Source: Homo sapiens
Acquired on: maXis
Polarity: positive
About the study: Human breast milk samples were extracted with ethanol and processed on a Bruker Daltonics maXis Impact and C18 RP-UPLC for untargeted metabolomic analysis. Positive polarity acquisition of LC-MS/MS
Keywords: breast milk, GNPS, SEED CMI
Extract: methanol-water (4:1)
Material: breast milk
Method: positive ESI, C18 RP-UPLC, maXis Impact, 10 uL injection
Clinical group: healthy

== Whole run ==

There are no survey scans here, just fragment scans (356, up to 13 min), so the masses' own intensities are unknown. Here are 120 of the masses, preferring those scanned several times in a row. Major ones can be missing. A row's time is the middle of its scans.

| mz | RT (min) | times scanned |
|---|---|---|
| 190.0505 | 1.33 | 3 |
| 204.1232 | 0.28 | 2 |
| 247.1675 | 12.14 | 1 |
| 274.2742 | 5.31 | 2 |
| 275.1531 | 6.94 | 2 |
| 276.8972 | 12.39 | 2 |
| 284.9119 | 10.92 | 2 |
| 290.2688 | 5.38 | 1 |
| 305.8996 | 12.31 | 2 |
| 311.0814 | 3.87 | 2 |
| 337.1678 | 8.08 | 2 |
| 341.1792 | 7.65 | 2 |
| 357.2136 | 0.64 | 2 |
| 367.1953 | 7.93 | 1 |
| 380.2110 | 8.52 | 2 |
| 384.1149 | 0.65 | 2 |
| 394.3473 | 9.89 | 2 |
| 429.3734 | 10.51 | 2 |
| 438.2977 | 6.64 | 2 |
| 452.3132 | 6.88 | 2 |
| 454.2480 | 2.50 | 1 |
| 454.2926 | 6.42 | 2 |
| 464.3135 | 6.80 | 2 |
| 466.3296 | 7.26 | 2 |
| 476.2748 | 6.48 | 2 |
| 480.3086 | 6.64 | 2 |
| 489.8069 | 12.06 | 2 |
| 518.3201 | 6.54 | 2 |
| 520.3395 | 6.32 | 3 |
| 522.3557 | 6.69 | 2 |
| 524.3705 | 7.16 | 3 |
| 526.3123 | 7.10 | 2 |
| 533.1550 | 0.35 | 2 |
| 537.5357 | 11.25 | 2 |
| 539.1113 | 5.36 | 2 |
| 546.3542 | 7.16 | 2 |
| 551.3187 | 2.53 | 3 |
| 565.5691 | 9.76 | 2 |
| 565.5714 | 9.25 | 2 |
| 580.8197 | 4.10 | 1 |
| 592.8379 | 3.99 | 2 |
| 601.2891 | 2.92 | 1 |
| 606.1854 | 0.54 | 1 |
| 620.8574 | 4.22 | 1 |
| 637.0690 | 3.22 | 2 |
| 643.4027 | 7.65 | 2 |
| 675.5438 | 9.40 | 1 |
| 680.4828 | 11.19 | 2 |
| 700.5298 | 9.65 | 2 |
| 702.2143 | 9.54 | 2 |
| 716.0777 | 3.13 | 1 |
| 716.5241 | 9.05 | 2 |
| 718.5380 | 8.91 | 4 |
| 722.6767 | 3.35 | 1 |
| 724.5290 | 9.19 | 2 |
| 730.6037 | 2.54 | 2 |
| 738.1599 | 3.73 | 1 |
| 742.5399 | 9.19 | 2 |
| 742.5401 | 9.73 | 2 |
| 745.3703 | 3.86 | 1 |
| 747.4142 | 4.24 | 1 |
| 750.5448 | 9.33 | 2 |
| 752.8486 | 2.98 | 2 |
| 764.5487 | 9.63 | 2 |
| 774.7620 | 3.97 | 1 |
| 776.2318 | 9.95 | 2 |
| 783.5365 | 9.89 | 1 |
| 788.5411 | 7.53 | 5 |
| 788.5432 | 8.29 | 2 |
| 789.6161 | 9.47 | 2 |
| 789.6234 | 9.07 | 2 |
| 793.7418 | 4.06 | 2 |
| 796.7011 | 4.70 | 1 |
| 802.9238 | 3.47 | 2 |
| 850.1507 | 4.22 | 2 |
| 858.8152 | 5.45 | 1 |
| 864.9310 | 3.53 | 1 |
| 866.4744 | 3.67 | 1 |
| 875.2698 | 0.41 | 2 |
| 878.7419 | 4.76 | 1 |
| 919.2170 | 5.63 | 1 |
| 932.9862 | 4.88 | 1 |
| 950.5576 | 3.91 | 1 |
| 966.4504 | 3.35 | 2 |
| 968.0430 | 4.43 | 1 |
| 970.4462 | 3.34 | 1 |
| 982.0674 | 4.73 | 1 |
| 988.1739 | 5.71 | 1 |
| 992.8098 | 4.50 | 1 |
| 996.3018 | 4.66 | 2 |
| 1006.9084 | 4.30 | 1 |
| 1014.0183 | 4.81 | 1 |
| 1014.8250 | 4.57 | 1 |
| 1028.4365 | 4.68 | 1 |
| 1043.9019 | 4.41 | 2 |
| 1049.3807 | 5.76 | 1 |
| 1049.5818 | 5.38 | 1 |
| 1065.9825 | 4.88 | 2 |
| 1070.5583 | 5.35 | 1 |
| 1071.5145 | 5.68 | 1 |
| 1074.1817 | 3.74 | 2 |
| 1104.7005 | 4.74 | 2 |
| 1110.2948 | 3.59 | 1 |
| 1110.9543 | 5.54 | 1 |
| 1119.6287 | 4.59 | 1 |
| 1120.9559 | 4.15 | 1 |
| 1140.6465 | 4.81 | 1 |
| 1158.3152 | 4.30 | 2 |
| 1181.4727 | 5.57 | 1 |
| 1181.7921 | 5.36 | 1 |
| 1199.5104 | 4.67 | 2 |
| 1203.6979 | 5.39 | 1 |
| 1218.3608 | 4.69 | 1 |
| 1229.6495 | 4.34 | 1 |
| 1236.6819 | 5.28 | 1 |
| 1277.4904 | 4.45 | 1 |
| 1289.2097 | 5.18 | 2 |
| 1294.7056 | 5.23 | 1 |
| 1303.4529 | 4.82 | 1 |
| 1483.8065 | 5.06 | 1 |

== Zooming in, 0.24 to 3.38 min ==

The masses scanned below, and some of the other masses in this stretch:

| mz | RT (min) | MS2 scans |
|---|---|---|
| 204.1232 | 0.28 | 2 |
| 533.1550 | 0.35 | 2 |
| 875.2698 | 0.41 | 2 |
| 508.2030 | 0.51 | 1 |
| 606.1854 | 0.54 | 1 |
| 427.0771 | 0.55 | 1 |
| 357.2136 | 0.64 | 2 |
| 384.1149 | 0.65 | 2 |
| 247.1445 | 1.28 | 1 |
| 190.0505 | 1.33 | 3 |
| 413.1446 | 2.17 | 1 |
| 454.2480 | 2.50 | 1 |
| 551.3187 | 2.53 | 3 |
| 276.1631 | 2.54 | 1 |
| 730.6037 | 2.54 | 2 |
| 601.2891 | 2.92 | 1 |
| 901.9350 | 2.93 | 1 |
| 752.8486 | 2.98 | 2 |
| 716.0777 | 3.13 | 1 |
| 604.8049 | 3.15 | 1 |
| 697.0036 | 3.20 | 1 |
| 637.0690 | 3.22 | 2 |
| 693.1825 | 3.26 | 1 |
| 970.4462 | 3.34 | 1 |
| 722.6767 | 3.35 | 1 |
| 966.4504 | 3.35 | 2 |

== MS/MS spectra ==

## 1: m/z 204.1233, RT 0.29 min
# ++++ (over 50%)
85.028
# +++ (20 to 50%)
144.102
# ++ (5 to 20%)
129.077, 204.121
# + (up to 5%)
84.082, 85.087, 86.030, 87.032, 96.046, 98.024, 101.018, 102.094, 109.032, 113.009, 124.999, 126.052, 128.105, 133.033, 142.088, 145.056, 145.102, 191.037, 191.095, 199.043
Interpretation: The ion is C9H18NO4+. This scan alone may not settle the call. (p = 0.97).
Peak assignments:
  204.121 = C9H18NO4+ (precursor)
  144.102 = C7H14NO2+ loss of C2H4O2
  85.028 = C4H5O2+ loss of C5H13NO2

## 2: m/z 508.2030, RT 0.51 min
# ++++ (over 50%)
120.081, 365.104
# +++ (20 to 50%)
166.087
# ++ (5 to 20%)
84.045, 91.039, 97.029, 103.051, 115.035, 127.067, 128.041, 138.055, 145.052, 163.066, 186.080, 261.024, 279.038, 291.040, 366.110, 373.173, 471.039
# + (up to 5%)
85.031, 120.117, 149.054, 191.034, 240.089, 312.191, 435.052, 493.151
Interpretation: Low-mass fragments fit 120.081 C8H10N+, 91.039 C3H7O3+, 84.045 C4H6NO+. Possible markers: 120.081 (phenylalanine immonium). Formula: undetermined. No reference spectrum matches.

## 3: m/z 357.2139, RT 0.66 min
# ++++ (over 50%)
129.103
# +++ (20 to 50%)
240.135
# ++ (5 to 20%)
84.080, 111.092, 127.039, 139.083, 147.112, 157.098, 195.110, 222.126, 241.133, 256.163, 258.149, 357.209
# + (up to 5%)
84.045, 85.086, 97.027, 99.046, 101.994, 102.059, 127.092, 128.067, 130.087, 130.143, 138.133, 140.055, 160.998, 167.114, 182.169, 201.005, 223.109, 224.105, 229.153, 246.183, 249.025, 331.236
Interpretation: The ion is C16H29N4O5+. (p = 0.97).
Ranked candidates:
  Glu-Lys-Val, CC(C)C(NC(=O)C(CCCCN)NC(=O)C(N)CCC(=O)O)C(=O)O as [M+H-H2O]+ (0.17)
  CC(C)C(NC(=O)C(CCCCN)NC(=O)C1CCC(=O)N1)C(=O)O as [M+H]+ (in silico) (0.11)
  something else (0.72)
Peak assignments:
  357.209 = C16H29N4O5+ (precursor)
  241.133 = C15H17N2O+
  229.153 = C11H21N2O3+ loss of C5H8N2O2
  157.098 = C7H13N2O2+
  147.112 = C6H15N2O2+
  129.103 = C6H13N2O+
  127.039 = C6H7O3+
  111.092 = C6H11N2+
  84.080 = C5H10N+

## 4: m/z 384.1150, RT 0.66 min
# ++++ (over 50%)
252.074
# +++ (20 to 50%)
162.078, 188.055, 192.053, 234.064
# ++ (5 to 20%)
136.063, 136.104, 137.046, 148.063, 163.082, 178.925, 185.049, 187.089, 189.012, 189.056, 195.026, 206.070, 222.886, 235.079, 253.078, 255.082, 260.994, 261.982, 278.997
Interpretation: Level 3: C14H17N5O8 | [M+H]+ | S-N6-succinyladenosine or isomer | O=C(O)CC(Nc1ncnc2c1ncn2C1OC(CO)C(O)C1O)C(=O)O.
Peak assignments:
  252.074 = C11H12N2O5+•
  234.064 = C11H10N2O4+•
  206.070 = C13H8N3+
  192.053 = C9H8N2O3+•
  162.078 = C9H10N2O+•
  136.063 = C7H8N2O+•

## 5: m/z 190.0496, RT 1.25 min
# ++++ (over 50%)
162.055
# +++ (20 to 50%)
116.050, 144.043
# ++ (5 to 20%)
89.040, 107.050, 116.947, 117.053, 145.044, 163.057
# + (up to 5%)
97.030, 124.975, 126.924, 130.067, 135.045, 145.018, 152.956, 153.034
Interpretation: Likely Kynurenic acid, O=C(O)c1cc(=O)c2ccccc2[nH]1 (C10H7NO3, [M+H]+). This scan alone may not settle the call. (p = 0.74).
Ranked candidates for C10H7NO3 [M+H]+:
  Kynurenic acid, O=C(O)c1cc(=O)c2ccccc2[nH]1 (0.74)
  8-hydroxy-2-quinolinecarboxylic acid, O=C(O)c1ccc2cccc(O)c2n1 (0.03)
  something else (0.23)
Peak assignments:
  162.055 = C9H8NO2+ loss of CO
  144.043 = C9H6NO+ loss of CH2O2

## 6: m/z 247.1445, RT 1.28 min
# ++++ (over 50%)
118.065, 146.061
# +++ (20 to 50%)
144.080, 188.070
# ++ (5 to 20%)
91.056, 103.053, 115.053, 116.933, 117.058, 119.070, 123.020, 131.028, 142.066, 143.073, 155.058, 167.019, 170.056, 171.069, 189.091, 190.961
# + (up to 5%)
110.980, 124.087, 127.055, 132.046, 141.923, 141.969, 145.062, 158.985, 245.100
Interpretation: Tentative composition C14H19N2O2+. This scan alone may not settle the call.

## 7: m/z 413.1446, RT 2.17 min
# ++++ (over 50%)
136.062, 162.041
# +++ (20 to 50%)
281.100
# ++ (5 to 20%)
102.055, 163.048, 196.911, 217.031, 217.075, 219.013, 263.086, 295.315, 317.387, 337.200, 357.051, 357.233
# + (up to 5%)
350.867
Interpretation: Likely N6-Threonylcarbamoyladenosine, CC(O)C(NC(=O)Nc1ncnc2c1ncn2C1OC(CO)C(O)C1O)C(=O)O (C15H20N6O8, [M+H]+). (p = 0.73). Class: Purine nucleosides.
Ranked candidates for C15H20N6O8 [M+H]+:
  N6-Threonylcarbamoyladenosine, CC(O)C(NC(=O)Nc1ncnc2c1ncn2C1OC(CO)C(O)C1O)C(=O)O (0.73)
  something else (0.27)
Peak assignments:
  281.100 = C10H13N6O4+ (*n1cnc2c(NC(=O)NC(C(=O)O)C(C)O)ncnc21)
  263.086 = C9H15N2O7+ loss of C6H6N4O
  219.013 = C7H7O8+ loss of C8H14N6
  162.041 = C6H4N5O+
  136.062 = C5H6N5+ protonated adenine
  102.055 = C4H8NO2+

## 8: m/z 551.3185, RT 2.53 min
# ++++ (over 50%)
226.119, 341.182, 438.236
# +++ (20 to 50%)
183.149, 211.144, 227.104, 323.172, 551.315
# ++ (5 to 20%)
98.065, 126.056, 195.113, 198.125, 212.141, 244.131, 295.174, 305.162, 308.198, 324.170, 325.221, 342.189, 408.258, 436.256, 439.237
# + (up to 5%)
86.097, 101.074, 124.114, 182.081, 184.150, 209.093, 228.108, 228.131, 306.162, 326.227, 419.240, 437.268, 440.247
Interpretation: C26H43N6O7+; most likely C26H42N6O7 as [M+H]+. No structure assigned. (p = 0.99).
Ranked candidates for C26H42N6O7 [M+H]+:
  CCC(C)C(N)C(=O)N1CCCC1C(=O)N1CCCC1C(=O)NC(CCC(N)=O)C(=O)N1CCCC1C(=O)O (in silico) (0.08)
  CC(C)CC(N)C(=O)N1CCCC1C(=O)N1CCCC1C(=O)NC(CCC(N)=O)C(=O)N1CCCC1C(=O)O (in silico) (0.04)
  something else (0.88)
Peak assignments:
  551.315 = C26H43N6O7+ (precursor)
  341.182 = C15H25N4O5+
  295.174 = C13H27O7+
  227.104 = C11H11N6+
  211.144 = C11H19N2O2+
  195.113 = C10H15N2O2+

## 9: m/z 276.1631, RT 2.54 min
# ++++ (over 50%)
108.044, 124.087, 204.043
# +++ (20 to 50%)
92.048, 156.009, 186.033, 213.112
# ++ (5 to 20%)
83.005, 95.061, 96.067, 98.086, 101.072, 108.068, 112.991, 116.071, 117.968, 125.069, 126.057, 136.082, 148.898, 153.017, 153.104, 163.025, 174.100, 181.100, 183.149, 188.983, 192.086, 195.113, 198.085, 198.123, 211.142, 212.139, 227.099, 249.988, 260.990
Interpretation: Low-mass fragments fit 116.071 C5H10NO2+. Formula: undetermined. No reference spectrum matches.

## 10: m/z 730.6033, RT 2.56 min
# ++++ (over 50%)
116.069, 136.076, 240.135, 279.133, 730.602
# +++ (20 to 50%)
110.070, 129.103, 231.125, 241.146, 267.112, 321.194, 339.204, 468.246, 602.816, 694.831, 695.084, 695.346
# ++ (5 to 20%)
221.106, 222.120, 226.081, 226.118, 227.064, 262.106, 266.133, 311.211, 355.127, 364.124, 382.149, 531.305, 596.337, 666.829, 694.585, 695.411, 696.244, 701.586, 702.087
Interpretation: Low-mass fragments fit 136.076 C8H10NO+, 129.103 C6H13N2O+. Possible markers: 136.076 (tyrosine immonium). Formula: undetermined. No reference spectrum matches.

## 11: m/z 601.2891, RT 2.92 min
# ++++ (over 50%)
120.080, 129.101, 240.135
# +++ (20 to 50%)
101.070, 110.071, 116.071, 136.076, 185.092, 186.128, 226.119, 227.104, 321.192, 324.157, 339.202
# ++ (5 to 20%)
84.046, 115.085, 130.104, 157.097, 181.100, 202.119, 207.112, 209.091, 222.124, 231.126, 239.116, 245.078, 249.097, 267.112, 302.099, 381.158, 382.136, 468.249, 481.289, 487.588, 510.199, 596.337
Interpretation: Low-mass fragments fit 157.097 C7H13N2O2+, 136.076 C8H10NO+, 120.080 C8H10N+, 116.071 C5H10NO2+, 110.071 C5H8N3+, 101.070 C4H9N2O+. Possible markers: 136.076 (tyrosine immonium), 120.080 (phenylalanine immonium), 110.071 (histidine immonium). Formula: undetermined. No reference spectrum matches.

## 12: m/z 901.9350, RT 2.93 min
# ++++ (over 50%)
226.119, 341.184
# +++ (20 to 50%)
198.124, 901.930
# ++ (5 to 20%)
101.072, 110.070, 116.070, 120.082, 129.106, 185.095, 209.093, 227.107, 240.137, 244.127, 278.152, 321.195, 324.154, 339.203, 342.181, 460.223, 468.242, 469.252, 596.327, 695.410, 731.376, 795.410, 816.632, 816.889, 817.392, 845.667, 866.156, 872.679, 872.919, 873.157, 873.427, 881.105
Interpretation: Low-mass fragments fit 116.070 C5H10NO2+, 101.072 C4H9N2O+. Formula: undetermined. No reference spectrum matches.

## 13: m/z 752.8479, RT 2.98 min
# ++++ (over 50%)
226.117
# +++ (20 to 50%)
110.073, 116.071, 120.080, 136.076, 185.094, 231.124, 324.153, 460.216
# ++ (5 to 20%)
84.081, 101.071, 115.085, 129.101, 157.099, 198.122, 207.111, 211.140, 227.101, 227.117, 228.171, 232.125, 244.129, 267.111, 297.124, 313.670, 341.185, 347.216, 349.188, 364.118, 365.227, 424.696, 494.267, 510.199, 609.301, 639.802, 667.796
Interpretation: Low-mass fragments fit 136.076 C8H10NO+, 120.080 C8H10N+, 116.071 C5H10NO2+, 101.071 C4H9N2O+, 84.081 C5H10N+. Possible markers: 136.076 (tyrosine immonium), 120.080 (phenylalanine immonium). Formula: undetermined. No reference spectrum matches.

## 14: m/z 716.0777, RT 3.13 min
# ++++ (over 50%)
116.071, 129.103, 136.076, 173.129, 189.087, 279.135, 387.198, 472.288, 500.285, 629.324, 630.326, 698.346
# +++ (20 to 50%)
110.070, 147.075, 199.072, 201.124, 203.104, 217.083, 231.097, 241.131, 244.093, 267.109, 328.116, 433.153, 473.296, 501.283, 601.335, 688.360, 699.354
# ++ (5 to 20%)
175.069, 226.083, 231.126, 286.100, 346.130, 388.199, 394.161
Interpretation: Low-mass fragments fit 147.075 C5H11N2O3+, 136.076 C8H10NO+, 129.103 C6H13N2O+, 116.071 C5H10NO2+, 110.070 C5H8N3+. Possible markers: 136.076 (tyrosine immonium), 110.070 (histidine immonium). Formula: undetermined. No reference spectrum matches.

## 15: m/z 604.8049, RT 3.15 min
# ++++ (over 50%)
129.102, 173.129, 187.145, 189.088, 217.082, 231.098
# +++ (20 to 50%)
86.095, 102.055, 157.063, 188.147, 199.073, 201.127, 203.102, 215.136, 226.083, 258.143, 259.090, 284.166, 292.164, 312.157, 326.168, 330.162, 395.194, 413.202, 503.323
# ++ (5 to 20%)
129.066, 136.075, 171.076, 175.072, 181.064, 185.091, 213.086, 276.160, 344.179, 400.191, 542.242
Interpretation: Low-mass fragments fit 171.076 C7H11N2O3+, 129.102 C6H13N2O+, 129.066 C5H9N2O2+, 102.055 C4H8NO2+, 86.095 C5H12N+. Possible markers: 86.095 (leucine or isoleucine immonium). Formula: undetermined. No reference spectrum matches.

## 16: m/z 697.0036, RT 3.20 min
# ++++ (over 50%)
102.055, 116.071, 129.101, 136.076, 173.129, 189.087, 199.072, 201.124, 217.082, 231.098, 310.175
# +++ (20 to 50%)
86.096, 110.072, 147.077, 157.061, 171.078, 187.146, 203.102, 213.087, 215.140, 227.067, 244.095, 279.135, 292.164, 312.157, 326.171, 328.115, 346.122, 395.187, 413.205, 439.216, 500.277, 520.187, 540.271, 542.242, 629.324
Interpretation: Low-mass fragments fit 136.076 C8H10NO+, 116.071 C5H10NO2+, 102.055 C4H8NO2+, 86.096 C5H12N+. Possible markers: 136.076 (tyrosine immonium), 86.096 (leucine or isoleucine immonium). Formula: undetermined. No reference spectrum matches.

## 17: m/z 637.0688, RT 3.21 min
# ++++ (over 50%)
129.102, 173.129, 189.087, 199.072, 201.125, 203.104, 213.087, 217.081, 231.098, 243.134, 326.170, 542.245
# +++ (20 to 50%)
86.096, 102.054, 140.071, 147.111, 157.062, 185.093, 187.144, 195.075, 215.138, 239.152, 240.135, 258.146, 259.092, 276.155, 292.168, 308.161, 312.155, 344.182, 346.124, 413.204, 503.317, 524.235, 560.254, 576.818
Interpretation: Low-mass fragments fit 140.071 C7H10NO2+, 129.102 C6H13N2O+, 102.054 C4H8NO2+, 86.096 C5H12N+. Possible markers: 86.096 (leucine or isoleucine immonium). Formula: undetermined. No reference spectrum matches.

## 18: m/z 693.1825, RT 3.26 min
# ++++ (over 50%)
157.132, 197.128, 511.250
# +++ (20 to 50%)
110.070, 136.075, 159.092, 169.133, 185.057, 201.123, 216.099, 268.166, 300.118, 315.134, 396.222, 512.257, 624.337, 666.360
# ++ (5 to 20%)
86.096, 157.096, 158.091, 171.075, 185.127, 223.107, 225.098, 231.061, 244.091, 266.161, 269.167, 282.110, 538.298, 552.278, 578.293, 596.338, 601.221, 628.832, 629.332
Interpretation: Low-mass fragments fit 158.091 C6H12N3O2+, 86.096 C5H12N+. Possible markers: 86.096 (leucine or isoleucine immonium). Formula: undetermined. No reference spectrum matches.

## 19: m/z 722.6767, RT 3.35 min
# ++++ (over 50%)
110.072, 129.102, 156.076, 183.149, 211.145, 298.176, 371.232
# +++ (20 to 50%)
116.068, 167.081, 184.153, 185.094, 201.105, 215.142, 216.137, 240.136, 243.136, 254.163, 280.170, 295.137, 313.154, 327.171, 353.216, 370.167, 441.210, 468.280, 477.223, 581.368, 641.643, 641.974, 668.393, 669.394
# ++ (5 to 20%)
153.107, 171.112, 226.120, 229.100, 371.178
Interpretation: Low-mass fragments fit 156.076 C6H10N3O2+. Ranked ion formulas (unconfirmed): C44H88N3O4+, score 0.39. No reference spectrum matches.

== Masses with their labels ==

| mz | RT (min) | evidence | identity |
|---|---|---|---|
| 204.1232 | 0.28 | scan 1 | probably C9H18NO4+ |
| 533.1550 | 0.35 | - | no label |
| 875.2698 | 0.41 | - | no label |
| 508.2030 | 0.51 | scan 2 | no label |
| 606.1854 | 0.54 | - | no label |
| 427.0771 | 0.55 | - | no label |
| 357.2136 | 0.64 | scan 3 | C16H29N4O5+ |
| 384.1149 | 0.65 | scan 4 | tentatively S-N6-succinyladenosine or an isomer, C14H17N5O8 [M+H]+ |
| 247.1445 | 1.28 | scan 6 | tentatively C14H19N2O2+ |
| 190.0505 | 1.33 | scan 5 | likely Kynurenic acid, C10H7NO3 [M+H]+ |
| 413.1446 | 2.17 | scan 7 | likely N6-Threonylcarbamoyladenosine, C15H20N6O8 [M+H]+ |
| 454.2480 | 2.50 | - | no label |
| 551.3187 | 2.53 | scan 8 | probably C26H42N6O7 [M+H]+ |
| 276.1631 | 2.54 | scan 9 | no label |
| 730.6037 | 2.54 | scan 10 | no label |
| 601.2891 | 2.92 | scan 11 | no label |
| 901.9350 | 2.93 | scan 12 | no label |
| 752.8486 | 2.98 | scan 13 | no label |
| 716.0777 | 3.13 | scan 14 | no label |
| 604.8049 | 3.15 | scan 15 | no label |
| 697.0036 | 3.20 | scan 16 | no label |
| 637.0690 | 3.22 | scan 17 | no label |
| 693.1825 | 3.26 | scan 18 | no label |
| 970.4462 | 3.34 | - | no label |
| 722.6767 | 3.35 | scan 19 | no label |
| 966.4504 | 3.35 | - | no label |